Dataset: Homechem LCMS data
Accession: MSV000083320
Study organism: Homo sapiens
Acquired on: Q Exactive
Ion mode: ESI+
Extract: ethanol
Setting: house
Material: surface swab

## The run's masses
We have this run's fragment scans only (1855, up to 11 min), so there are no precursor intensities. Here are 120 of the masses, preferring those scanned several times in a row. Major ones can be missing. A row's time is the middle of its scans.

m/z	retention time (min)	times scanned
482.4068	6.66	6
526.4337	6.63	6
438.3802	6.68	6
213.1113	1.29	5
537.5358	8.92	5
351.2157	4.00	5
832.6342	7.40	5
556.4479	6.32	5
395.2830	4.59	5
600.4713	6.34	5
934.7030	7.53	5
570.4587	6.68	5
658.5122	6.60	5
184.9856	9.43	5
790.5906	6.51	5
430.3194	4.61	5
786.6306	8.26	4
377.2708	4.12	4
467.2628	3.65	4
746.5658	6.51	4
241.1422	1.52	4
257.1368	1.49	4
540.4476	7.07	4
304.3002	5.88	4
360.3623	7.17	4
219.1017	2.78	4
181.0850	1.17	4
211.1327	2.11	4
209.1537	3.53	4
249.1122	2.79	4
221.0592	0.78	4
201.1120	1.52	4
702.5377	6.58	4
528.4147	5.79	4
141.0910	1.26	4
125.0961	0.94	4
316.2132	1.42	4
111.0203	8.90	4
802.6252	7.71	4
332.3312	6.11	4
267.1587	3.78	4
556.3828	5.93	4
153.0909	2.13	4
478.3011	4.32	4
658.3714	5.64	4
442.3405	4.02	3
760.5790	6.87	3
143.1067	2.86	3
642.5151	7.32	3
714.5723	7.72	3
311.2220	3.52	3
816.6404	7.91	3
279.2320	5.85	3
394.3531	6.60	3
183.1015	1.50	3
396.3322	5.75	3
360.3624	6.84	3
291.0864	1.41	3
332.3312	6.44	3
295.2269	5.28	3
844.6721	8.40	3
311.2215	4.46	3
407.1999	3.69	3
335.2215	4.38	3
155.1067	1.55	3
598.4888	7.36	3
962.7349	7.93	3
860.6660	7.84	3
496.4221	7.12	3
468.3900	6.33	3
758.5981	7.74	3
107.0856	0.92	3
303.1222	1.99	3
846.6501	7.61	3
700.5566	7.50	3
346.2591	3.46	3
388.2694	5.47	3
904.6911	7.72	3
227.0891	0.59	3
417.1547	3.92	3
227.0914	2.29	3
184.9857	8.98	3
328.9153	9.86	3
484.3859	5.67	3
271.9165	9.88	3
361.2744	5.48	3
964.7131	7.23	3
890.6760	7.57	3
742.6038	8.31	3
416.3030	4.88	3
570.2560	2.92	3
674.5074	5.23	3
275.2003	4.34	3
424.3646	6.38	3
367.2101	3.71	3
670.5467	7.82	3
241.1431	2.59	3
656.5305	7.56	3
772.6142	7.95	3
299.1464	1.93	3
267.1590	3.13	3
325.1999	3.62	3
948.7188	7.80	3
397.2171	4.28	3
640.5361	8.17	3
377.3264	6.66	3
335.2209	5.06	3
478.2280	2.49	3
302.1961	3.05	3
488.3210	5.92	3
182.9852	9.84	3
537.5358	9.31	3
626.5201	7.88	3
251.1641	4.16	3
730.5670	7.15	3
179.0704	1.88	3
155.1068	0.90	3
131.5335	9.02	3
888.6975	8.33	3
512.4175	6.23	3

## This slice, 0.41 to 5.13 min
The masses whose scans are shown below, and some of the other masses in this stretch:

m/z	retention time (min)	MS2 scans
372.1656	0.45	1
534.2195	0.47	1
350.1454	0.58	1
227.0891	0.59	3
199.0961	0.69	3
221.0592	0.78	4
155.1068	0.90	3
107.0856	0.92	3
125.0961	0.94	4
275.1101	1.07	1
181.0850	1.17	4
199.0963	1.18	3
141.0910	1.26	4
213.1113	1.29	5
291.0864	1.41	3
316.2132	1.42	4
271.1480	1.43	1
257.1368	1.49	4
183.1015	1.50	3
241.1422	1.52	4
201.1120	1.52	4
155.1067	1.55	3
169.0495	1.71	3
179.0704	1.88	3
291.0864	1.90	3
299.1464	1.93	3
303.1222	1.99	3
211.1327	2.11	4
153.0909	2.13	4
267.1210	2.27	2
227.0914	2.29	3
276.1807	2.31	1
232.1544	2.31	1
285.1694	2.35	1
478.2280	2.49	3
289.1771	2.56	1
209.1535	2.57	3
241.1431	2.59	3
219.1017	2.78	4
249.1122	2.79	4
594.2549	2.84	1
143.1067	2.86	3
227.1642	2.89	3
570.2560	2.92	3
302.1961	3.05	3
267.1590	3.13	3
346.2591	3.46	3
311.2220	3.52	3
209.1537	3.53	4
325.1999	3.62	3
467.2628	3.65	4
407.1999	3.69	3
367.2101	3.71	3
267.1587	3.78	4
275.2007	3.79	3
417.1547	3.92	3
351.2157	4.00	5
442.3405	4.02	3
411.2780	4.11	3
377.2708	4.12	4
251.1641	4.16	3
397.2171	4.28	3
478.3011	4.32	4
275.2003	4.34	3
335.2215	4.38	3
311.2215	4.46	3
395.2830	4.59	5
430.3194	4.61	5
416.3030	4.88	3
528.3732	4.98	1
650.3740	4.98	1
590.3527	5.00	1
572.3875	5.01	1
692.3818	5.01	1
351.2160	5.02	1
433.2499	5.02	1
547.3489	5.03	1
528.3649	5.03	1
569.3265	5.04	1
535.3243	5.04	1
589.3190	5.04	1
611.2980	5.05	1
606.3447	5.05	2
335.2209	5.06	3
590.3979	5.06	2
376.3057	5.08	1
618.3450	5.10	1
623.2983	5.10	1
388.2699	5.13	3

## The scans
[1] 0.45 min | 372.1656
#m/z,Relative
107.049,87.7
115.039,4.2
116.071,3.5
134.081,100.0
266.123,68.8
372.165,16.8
Best ion formula, uncertain: C17H26NO8+. Another ion of the same compound would help confirm this.
Peaks: m/z 372.165 precursor; m/z 266.123 C10H20NO7+ (C7H6O lost); m/z 134.081 C5H12NO3+; m/z 115.039 C5H7O3+; m/z 107.049 C7H7O+

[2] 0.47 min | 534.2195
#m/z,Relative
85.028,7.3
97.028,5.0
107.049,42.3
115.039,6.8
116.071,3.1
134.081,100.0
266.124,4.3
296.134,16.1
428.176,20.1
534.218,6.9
Candidate ion formulas, none certain: C23H36NO13+ 0.50. The first would be C23H32O13 as [M+NH4]+. Assuming C23H36NO13+: fragment formulas: 428.176 C16H30NO12+, 296.134 C11H22NO8+, 266.124 C10H20NO7+, 115.039 C5H7O3+, 107.049 C7H7O+, 97.028 C5H5O2+, 85.028 C4H5O2+. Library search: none.

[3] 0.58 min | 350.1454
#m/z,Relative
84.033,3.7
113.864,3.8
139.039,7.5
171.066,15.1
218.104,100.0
Best ion formula, uncertain: C14H24NO9+. Another ion of the same compound would help confirm this.

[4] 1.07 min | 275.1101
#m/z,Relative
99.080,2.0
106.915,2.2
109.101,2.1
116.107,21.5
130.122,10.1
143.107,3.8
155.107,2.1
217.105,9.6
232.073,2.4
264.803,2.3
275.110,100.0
Best ion formula, uncertain: C10H20NaO7+. A better scan would help confirm this.

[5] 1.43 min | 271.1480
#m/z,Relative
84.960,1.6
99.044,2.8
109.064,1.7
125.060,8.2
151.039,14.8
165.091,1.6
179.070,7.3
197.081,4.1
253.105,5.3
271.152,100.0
Low-mass fragments fit 165.091 C10H13O2+, 125.060 C7H9O2+, 99.044 C5H7O2+. No confident formula. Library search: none.

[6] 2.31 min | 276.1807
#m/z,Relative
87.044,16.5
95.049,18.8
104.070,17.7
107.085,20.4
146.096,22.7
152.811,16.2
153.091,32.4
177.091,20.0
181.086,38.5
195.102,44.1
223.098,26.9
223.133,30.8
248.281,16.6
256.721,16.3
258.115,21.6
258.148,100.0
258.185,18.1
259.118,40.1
Best ion formula, uncertain: C13H26NO5+. A better scan would help confirm this.

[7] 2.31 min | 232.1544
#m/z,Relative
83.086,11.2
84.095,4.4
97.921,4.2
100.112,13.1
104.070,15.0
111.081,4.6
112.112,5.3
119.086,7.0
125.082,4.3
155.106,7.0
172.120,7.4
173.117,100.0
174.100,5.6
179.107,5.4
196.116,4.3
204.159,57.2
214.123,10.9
Composition C11H22NO4+; not identified further. A better scan would help confirm this.
Peaks: m/z 204.159 C10H22NO3+ (CO lost); m/z 179.107 C11H15O2+ (2 H2O + NH3 lost); m/z 173.117 C9H17O3+ (C2H5NO lost); m/z 155.106 C9H15O2+ (C2H7NO2 lost); m/z 119.086 C9H11+; m/z 112.112 C7H14N+ (C4H8O4 lost); m/z 111.081 C7H11O+ (C4H11NO3 lost); m/z 104.070 C4H10NO2+ (C7H12O2 lost); m/z 100.112 C6H14N+ (C5H8O4 lost); m/z 83.086 C6H11+ (C5H11NO4 lost)

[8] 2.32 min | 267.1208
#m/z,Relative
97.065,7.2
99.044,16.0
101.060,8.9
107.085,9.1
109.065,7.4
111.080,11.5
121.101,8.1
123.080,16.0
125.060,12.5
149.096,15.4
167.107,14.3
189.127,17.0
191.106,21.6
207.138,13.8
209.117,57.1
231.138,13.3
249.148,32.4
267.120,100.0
Likely formula C12H20O5 ([M+Na]+, ion C12H20NaO5+).
Peaks: m/z 267.120 precursor; m/z 209.117 C12H17O3+; m/z 191.106 C12H15O2+; m/z 167.107 C10H15O2+ (C2H5NaO3 lost); m/z 149.096 C10H13O+; m/z 125.060 C7H9O2+ (C5H11NaO3 lost); m/z 123.080 C8H11O+ (C4H9NaO4 lost); m/z 121.101 C9H13+ (C3H7NaO5 lost); m/z 111.080 C7H11O+ (C5H9NaO4 lost); m/z 109.065 C7H9O+ (C5H11NaO4 lost); m/z 107.085 C8H11+ (C4H9NaO5 lost); m/z 101.060 C5H9O2+ (C7H11NaO3 lost); m/z 99.044 C5H7O2+ (C7H13NaO3 lost); m/z 97.065 C6H9O+ (C6H11NaO4 lost)

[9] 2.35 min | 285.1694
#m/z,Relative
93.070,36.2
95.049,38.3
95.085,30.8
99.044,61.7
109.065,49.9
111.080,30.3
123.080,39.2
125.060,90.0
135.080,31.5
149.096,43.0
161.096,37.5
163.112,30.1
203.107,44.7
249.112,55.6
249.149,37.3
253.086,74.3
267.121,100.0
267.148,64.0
Neutral losses: 2 H2O to 249.149. Low-mass fragments fit 163.112 C11H15O+, 149.096 C10H13O+, 135.080 C9H11O+, 125.060 C7H9O2+, 123.080 C8H11O+, 111.080 C7H11O+, 109.065 C7H9O+, 99.044 C5H7O2+, 95.085 C7H11+, 95.049 C6H7O+, 93.070 C7H9+. No confident formula. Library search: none.

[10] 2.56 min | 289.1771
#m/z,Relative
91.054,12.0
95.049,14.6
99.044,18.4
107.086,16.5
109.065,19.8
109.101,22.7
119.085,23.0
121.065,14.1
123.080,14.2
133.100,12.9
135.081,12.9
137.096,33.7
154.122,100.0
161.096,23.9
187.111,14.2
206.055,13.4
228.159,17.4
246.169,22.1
Likely formula C13H24N2O5 ([M+H]+, ion C13H25N2O5+).
Peaks: m/z 246.169 C12H24NO4+ (HNCO lost); m/z 228.159 C12H22NO3+ (CH3NO2 lost); m/z 161.096 C11H13O+; m/z 154.122 C9H16NO+ (C4H9NO4 lost); m/z 137.096 C9H13O+ (C4H12N2O4 lost); m/z 135.081 C9H11O+; m/z 133.100 C10H13+; m/z 123.080 C8H11O+ (C5H14N2O4 lost); m/z 121.065 C8H9O+; m/z 119.085 C9H11+; m/z 109.101 C8H13+ (C5H12N2O5 lost); m/z 109.065 C7H9O+ (C6H16N2O4 lost); m/z 107.086 C8H11+ (C5H14N2O5 lost); m/z 99.044 C5H7O2+ (C8H18N2O3 lost); m/z 95.049 C6H7O+ (C7H18N2O4 lost); m/z 91.054 C7H7+

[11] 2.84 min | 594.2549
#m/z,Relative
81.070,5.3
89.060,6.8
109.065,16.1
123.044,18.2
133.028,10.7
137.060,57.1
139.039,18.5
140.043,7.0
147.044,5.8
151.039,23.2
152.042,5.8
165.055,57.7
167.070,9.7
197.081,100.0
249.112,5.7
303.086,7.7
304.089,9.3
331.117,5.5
Likely formula C29H36O12 ([M+NH4]+, ion C29H40NO12+). A better scan would help confirm this.
Peaks: m/z 331.117 C18H19O6+; m/z 303.086 C16H15O6+; m/z 249.112 C14H17O4+; m/z 197.081 C10H13O4+; m/z 167.070 C9H11O3+; m/z 165.055 C9H9O3+; m/z 151.039 C8H7O3+; m/z 147.044 C9H7O2+; m/z 139.039 C7H7O3+; m/z 137.060 C8H9O2+; m/z 133.028 C8H5O2+; m/z 123.044 C7H7O2+; m/z 109.065 C7H9O+; m/z 89.060 C4H9O2+; m/z 81.070 C6H9+

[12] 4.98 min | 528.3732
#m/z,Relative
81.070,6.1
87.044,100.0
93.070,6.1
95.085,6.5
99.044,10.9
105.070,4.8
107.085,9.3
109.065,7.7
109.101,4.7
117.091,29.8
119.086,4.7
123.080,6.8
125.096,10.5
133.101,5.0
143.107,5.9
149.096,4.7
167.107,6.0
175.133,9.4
Best ion formula, uncertain: C25H54NO10+. The call may need more than this one scan.
Peaks: m/z 175.133 C9H19O3+; m/z 167.107 C10H15O2+; m/z 149.096 C10H13O+; m/z 143.107 C8H15O2+; m/z 133.101 C10H13+; m/z 125.096 C8H13O+; m/z 123.080 C8H11O+; m/z 119.086 C9H11+; m/z 117.091 C6H13O2+; m/z 109.101 C8H13+; m/z 109.065 C7H9O+; m/z 107.085 C8H11+; m/z 105.070 C8H9+; m/z 99.044 C5H7O2+; m/z 95.085 C7H11+; m/z 93.070 C7H9+; m/z 87.044 C4H7O2+; m/z 81.070 C6H9+

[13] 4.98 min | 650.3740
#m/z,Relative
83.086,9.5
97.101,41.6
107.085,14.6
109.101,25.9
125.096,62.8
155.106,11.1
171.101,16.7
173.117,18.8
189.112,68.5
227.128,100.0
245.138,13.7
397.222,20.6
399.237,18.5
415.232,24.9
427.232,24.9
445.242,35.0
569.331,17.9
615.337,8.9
Best ion formula, uncertain: C31H56NO13+.
Peaks: m/z 615.337 C31H51O12+ (H2O + NH3 lost); m/z 569.331 C30H49O10+; m/z 445.242 C22H37O9+; m/z 427.232 C22H35O8+; m/z 415.232 C21H35O8+; m/z 399.237 C21H35O7+; m/z 397.222 C21H33O7+; m/z 245.138 C12H21O5+; m/z 227.128 C12H19O4+; m/z 189.112 C9H17O4+; m/z 173.117 C9H17O3+; m/z 171.101 C9H15O3+; m/z 155.106 C9H15O2+; m/z 125.096 C8H13O+; m/z 109.101 C8H13+; m/z 107.085 C8H11+; m/z 97.101 C7H13+; m/z 83.086 C6H11+

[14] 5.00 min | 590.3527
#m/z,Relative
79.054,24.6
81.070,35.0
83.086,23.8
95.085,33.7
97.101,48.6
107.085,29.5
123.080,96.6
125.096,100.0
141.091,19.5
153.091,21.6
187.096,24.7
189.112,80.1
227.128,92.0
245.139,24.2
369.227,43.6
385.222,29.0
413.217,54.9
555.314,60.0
Best ion formula, uncertain: C29H52NO11+.
Peaks: m/z 555.314 C29H47O10+ (H2O + NH3 lost); m/z 413.217 C21H33O8+ (C8H19NO3 lost); m/z 385.222 C20H33O7+; m/z 369.227 C20H33O6+; m/z 245.139 C12H21O5+; m/z 227.128 C12H19O4+; m/z 189.112 C9H17O4+; m/z 187.096 C9H15O4+; m/z 153.091 C9H13O2+; m/z 141.091 C8H13O2+; m/z 125.096 C8H13O+; m/z 123.080 C8H11O+; m/z 107.085 C8H11+; m/z 97.101 C7H13+; m/z 95.085 C7H11+; m/z 83.086 C6H11+; m/z 81.070 C6H9+; m/z 79.054 C6H7+

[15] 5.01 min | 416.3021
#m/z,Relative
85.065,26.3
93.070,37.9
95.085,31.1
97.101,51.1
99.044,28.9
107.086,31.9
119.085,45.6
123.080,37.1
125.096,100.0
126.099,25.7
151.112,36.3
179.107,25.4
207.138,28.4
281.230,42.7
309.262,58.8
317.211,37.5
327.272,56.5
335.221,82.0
Low-mass fragments fit 151.112 C10H15O+, 125.096 C8H13O+, 123.080 C8H11O+, 119.085 C9H11+, 107.086 C8H11+, 99.044 C5H7O2+, 97.101 C7H13+, 95.085 C7H11+, 93.070 C7H9+, 85.065 C5H9O+. No confident formula. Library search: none.

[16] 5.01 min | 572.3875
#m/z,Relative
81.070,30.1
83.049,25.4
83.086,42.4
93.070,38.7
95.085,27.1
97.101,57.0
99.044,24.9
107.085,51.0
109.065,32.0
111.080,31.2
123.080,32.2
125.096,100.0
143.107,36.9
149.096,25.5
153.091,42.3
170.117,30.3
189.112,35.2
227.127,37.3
Low-mass fragments fit 149.096 C10H13O+, 143.107 C8H15O2+, 125.096 C8H13O+, 123.080 C8H11O+, 111.080 C7H11O+, 109.065 C7H9O+, 107.085 C8H11+, 99.044 C5H7O2+, 97.101 C7H13+, 95.085 C7H11+, 93.070 C7H9+, 83.086 C6H11+, 83.049 C5H7O+, 81.070 C6H9+. No confident formula. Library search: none.

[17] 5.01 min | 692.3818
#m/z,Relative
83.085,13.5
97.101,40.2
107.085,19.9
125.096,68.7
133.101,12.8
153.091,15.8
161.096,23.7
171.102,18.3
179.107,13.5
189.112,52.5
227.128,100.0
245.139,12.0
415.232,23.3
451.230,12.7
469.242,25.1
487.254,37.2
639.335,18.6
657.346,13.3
Best ion formula, uncertain: C33H58NO14+. A better scan would help confirm this.
Peaks: m/z 657.346 C33H53O13+ (H2O + NH3 lost); m/z 639.335 C33H51O12+ (2 H2O + NH3 lost); m/z 487.254 C24H39O10+; m/z 469.242 C24H37O9+; m/z 415.232 C21H35O8+; m/z 245.139 C12H21O5+; m/z 227.128 C12H19O4+; m/z 189.112 C9H17O4+; m/z 179.107 C11H15O2+; m/z 171.102 C9H15O3+; m/z 161.096 C11H13O+; m/z 153.091 C9H13O2+; m/z 133.101 C10H13+; m/z 125.096 C8H13O+; m/z 107.085 C8H11+; m/z 97.101 C7H13+; m/z 83.085 C6H11+

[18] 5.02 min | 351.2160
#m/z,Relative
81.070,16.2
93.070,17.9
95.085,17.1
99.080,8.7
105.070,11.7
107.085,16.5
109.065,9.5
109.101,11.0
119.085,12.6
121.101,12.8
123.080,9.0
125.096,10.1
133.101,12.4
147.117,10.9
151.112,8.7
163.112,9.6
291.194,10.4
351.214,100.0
Best ion formula, uncertain: C18H32NaO5+.
Peaks: m/z 351.214 precursor; m/z 291.194 C16H28NaO3+ (C2H4O2 lost); m/z 163.112 C11H15O+; m/z 151.112 C10H15O+; m/z 147.117 C11H15+; m/z 133.101 C10H13+; m/z 125.096 C8H13O+; m/z 123.080 C8H11O+; m/z 121.101 C9H13+; m/z 119.085 C9H11+; m/z 109.101 C8H13+; m/z 109.065 C7H9O+; m/z 107.085 C8H11+; m/z 105.070 C8H9+; m/z 99.080 C6H11O+; m/z 95.085 C7H11+; m/z 93.070 C7H9+; m/z 81.070 C6H9+

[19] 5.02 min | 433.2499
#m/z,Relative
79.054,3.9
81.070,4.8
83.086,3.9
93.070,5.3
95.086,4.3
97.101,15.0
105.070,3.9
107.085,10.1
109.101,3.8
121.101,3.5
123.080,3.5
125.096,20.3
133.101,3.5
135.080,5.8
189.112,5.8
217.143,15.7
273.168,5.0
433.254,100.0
Low-mass fragments fit 135.080 C9H11O+, 133.101 C10H13+, 125.096 C8H13O+, 123.080 C8H11O+, 121.101 C9H13+, 109.101 C8H13+, 107.085 C8H11+, 105.070 C8H9+, 97.101 C7H13+, 95.086 C7H11+, 93.070 C7H9+, 83.086 C6H11+, 81.070 C6H9+, 79.054 C6H7+. Candidate ion formulas, none certain: C25H38O4P+ 0.25. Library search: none.

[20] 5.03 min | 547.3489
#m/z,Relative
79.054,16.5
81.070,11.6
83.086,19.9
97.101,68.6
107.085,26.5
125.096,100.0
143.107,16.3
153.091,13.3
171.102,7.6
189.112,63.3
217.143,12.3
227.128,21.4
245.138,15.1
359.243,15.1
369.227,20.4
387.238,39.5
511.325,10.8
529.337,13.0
Likely formula C28H50O10 ([M+H]+, ion C28H51O10+).
Peaks: m/z 529.337 C28H49O9+ (H2O lost); m/z 511.325 C28H47O8+ (2 H2O lost); m/z 387.238 C20H35O7+ (C8H16O3 lost); m/z 369.227 C20H33O6+ (C8H18O4 lost); m/z 359.243 C19H35O6+ (C9H16O4 lost); m/z 245.138 C12H21O5+; m/z 227.128 C12H19O4+; m/z 217.143 C11H21O4+; m/z 189.112 C9H17O4+; m/z 171.102 C9H15O3+; m/z 153.091 C9H13O2+; m/z 143.107 C8H15O2+; m/z 125.096 C8H13O+; m/z 107.085 C8H11+; m/z 97.101 C7H13+; m/z 83.086 C6H11+; m/z 81.070 C6H9+; m/z 79.054 C6H7+

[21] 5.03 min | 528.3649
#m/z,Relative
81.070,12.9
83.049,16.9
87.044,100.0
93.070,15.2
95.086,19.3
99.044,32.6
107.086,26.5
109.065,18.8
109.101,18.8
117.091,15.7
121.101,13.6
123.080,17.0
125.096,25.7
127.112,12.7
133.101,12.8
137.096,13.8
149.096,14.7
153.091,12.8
Low-mass fragments fit 153.091 C9H13O2+, 149.096 C10H13O+, 137.096 C9H13O+, 133.101 C10H13+, 127.112 C8H15O+, 125.096 C8H13O+, 123.080 C8H11O+, 121.101 C9H13+, 117.091 C6H13O2+, 109.101 C8H13+, 109.065 C7H9O+, 107.086 C8H11+, 99.044 C5H7O2+, 95.086 C7H11+, 93.070 C7H9+, 87.044 C4H7O2+, 83.049 C5H7O+, 81.070 C6H9+. Candidate ion formulas, none certain: C25H55NO8P+ 0.09. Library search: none.

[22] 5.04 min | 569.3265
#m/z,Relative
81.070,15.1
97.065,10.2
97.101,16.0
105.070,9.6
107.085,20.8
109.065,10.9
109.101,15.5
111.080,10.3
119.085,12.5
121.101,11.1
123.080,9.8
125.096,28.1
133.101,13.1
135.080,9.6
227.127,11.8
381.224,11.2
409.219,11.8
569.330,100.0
Low-mass fragments fit 133.101 C10H13+, 125.096 C8H13O+, 123.080 C8H11O+, 121.101 C9H13+, 119.085 C9H11+, 111.080 C7H11O+, 109.101 C8H13+, 109.065 C7H9O+, 107.085 C8H11+, 105.070 C8H9+, 97.101 C7H13+, 97.065 C6H9O+, 81.070 C6H9+. No confident formula. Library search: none.

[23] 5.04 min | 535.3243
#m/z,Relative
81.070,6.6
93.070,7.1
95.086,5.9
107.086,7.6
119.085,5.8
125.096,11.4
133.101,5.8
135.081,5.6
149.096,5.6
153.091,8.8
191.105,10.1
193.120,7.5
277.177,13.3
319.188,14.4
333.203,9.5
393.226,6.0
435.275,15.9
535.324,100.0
Best ion formula, uncertain: C30H47O8+. A better scan would help confirm this.
Peaks: m/z 535.324 precursor; m/z 435.275 C25H39O6+ (C5H8O2 lost); m/z 393.226 C22H33O6+ (C8H14O2 lost); m/z 153.091 C9H13O2+; m/z 149.096 C10H13O+; m/z 135.081 C9H11O+; m/z 133.101 C10H13+; m/z 125.096 C8H13O+; m/z 119.085 C9H11+; m/z 107.086 C8H11+; m/z 95.086 C7H11+; m/z 93.070 C7H9+; m/z 81.070 C6H9+
Chance of each structure for C30H46O8 [M+H]+: Cucurbitacin H, CC1(C)C(=O)C(O)CC2C1=CCC1C2(C)C(=O)CC2(C)C(C(C)(O)C(=O)CC(O)C(C)(C)O)C(O)CC12C, p=8%; CC(C)(O)C(O)CC(=O)C(C)(O)C1C(O)CC2(C)C3CC=C4C(CC(=O)C(O)C4(C)C)C3(C)C(=O)CC12C, p=6%; none of these, p=86%

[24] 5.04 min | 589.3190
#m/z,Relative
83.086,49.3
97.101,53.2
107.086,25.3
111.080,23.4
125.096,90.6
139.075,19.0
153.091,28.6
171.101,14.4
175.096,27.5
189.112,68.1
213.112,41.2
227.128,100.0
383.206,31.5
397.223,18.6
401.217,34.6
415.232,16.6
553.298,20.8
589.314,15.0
Best ion formula, uncertain: C29H49O12+.
Peaks: m/z 415.232 C21H35O8+ (C8H14O4 lost); m/z 401.217 C20H33O8+ (C9H16O4 lost); m/z 397.223 C21H33O7+ (C8H16O5 lost); m/z 383.206 C20H31O7+; m/z 227.128 C12H19O4+; m/z 213.112 C11H17O4+; m/z 189.112 C9H17O4+; m/z 175.096 C8H15O4+; m/z 171.101 C9H15O3+; m/z 153.091 C9H13O2+; m/z 139.075 C8H11O2+; m/z 125.096 C8H13O+; m/z 111.080 C7H11O+; m/z 107.086 C8H11+; m/z 97.101 C7H13+; m/z 83.086 C6H11+

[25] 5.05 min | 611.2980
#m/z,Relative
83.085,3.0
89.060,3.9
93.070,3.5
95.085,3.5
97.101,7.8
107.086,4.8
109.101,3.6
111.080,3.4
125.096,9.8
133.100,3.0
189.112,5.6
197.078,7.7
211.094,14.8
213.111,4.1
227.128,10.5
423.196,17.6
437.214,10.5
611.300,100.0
Low-mass fragments fit 125.096 C8H13O+, 109.101 C8H13+, 107.086 C8H11+, 97.101 C7H13+, 95.085 C7H11+, 93.070 C7H9+, 89.060 C4H9O2+, 83.085 C6H11+. Possible markers: 89.060 (polyethylene glycol unit). No confident formula. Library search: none.

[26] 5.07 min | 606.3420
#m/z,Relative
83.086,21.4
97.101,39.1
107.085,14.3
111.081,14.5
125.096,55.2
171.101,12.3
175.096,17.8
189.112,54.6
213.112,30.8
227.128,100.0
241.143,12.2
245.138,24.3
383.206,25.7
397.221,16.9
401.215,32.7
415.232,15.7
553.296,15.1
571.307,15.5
Candidate ion formulas, none certain: C36H48NO7+ 0.56. Assuming C36H48NO7+: peaks explained: 571.307 C36H43O6+, 553.296 C36H41O5+, 397.221 C21H33O7+, 383.206 C20H31O7+, 245.138 C12H21O5+, 241.143 C13H21O4+, 227.128 C12H19O4+, 213.112 C11H17O4+, 189.112 C9H17O4+, 175.096 C8H15O4+, 171.101 C9H15O3+, 125.096 C8H13O+, 111.081 C7H11O+, 107.085 C8H11+, 97.101 C7H13+, 83.086 C6H11+. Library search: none.

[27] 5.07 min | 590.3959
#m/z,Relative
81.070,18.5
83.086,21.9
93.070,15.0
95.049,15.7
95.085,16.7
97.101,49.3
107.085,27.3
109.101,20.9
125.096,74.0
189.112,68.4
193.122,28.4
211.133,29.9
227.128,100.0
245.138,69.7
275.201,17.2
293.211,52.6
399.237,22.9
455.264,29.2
Low-mass fragments fit 125.096 C8H13O+, 109.101 C8H13+, 107.085 C8H11+, 97.101 C7H13+, 95.085 C7H11+, 95.049 C6H7O+, 93.070 C7H9+, 83.086 C6H11+, 81.070 C6H9+. No confident formula. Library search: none.

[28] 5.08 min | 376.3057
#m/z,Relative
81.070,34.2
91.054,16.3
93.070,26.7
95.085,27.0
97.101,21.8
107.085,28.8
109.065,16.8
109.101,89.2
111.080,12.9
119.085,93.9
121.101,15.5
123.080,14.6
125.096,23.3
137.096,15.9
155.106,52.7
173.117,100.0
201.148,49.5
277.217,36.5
Likely formula C20H38O5 ([M+NH4]+, ion C20H42NO5+).
Peaks: m/z 277.217 C18H29O2+; m/z 201.148 C11H21O3+ (C9H21NO2 lost); m/z 173.117 C9H17O3+; m/z 155.106 C9H15O2+; m/z 137.096 C9H13O+; m/z 125.096 C8H13O+; m/z 123.080 C8H11O+; m/z 121.101 C9H13+; m/z 119.085 C9H11+; m/z 111.080 C7H11O+; m/z 109.101 C8H13+; m/z 109.065 C7H9O+; m/z 107.085 C8H11+; m/z 97.101 C7H13+; m/z 95.085 C7H11+; m/z 93.070 C7H9+; m/z 91.054 C7H7+; m/z 81.070 C6H9+

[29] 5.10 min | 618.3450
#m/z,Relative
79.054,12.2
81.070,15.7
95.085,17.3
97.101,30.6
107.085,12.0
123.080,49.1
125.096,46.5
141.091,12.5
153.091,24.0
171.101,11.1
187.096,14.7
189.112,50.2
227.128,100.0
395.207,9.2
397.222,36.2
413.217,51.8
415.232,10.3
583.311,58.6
Low-mass fragments fit 171.101 C9H15O3+, 141.091 C8H13O2+, 125.096 C8H13O+, 123.080 C8H11O+, 107.085 C8H11+, 97.101 C7H13+, 95.085 C7H11+, 81.070 C6H9+, 79.054 C6H7+. No confident formula. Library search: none.

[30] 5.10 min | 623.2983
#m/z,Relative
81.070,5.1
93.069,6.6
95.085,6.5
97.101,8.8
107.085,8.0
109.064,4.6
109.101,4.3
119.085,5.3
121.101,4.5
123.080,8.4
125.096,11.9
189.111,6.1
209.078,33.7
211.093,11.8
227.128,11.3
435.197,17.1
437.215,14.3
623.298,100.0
Low-mass fragments fit 125.096 C8H13O+, 121.101 C9H13+, 109.101 C8H13+, 107.085 C8H11+, 97.101 C7H13+, 95.085 C7H11+, 93.069 C7H9+, 81.070 C6H9+. No confident formula. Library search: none.

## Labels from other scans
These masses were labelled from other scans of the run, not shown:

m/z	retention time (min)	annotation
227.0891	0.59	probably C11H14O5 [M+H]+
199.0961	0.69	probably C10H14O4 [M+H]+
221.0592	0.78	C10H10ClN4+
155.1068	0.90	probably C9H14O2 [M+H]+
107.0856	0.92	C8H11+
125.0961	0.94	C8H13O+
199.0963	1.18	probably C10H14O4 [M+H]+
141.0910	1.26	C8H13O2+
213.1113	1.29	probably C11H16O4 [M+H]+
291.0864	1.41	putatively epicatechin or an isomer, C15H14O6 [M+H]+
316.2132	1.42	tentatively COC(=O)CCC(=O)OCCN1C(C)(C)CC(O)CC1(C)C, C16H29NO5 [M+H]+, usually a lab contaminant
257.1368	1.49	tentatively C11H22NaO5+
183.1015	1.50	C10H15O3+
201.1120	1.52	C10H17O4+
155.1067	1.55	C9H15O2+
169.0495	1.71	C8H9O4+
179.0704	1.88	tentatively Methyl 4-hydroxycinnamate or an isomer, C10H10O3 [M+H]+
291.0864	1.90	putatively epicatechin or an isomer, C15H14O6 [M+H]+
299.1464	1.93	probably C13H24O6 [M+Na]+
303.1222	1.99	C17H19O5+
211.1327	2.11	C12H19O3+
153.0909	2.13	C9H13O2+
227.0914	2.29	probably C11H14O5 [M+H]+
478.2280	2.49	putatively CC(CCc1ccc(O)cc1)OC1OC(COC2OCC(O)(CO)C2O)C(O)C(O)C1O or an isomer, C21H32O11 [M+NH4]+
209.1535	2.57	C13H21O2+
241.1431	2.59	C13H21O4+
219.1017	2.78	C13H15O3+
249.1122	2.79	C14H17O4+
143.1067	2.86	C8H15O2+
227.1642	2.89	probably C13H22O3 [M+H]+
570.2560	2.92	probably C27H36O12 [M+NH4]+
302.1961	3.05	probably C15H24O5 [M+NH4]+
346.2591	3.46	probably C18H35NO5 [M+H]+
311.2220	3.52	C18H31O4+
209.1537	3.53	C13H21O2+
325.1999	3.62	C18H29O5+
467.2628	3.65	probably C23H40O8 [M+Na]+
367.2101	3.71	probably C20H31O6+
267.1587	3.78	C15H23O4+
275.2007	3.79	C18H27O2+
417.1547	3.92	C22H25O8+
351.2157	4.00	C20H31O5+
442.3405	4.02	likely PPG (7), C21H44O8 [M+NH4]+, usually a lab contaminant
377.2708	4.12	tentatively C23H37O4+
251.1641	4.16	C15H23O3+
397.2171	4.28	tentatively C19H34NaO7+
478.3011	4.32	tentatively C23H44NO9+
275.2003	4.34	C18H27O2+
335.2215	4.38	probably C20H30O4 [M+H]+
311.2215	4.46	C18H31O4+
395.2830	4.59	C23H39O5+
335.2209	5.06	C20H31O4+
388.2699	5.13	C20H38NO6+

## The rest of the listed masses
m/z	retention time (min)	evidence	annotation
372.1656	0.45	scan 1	tentatively C17H26NO8+
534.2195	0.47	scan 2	no label
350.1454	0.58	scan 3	tentatively C14H24NO9+
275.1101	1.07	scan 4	tentatively C10H20NaO7+
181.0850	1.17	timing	probably [M+H-H2O]+ of the molecule that gives 199.0963 (C10H14O4)
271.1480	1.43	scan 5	no label
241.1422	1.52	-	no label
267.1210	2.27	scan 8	probably C12H20O5 [M+Na]+
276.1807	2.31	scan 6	tentatively C13H26NO5+
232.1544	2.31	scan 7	probably C11H22NO4+
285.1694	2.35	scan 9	no label
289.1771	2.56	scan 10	probably C13H24N2O5 [M+H]+
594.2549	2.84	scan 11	probably C29H36O12 [M+NH4]+
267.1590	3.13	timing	probably [M+H-H2O]+ of the molecule that gives 302.1961 (C15H24O5)
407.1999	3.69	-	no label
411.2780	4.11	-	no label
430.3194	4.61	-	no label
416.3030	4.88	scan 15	no label
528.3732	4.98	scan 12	tentatively C25H54NO10+
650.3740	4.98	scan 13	tentatively C31H56NO13+
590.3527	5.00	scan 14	tentatively C29H52NO11+
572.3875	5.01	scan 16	no label
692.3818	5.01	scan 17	tentatively C33H58NO14+
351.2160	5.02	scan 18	tentatively C18H32NaO5+
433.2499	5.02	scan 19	no label
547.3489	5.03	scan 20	probably C28H50O10 [M+H]+
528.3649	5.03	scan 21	no label
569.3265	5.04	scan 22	no label
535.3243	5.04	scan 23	tentatively C30H47O8+
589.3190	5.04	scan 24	tentatively C29H49O12+
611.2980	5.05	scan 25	no label
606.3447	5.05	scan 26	no label
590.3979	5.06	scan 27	no label
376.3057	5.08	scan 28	probably C20H38O5 [M+NH4]+
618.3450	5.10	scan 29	no label
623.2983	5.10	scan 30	no label

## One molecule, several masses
- At 1.18 min, 2 masses probably come from one molecule, C10H14O4: 199.0963 [M+H]+ and 181.0850 [M+H-H2O]+.
- At 3.05 min, 2 masses probably come from one molecule, C15H24O5: 302.1961 [M+NH4]+ and 267.1590 [M+H-H2O]+.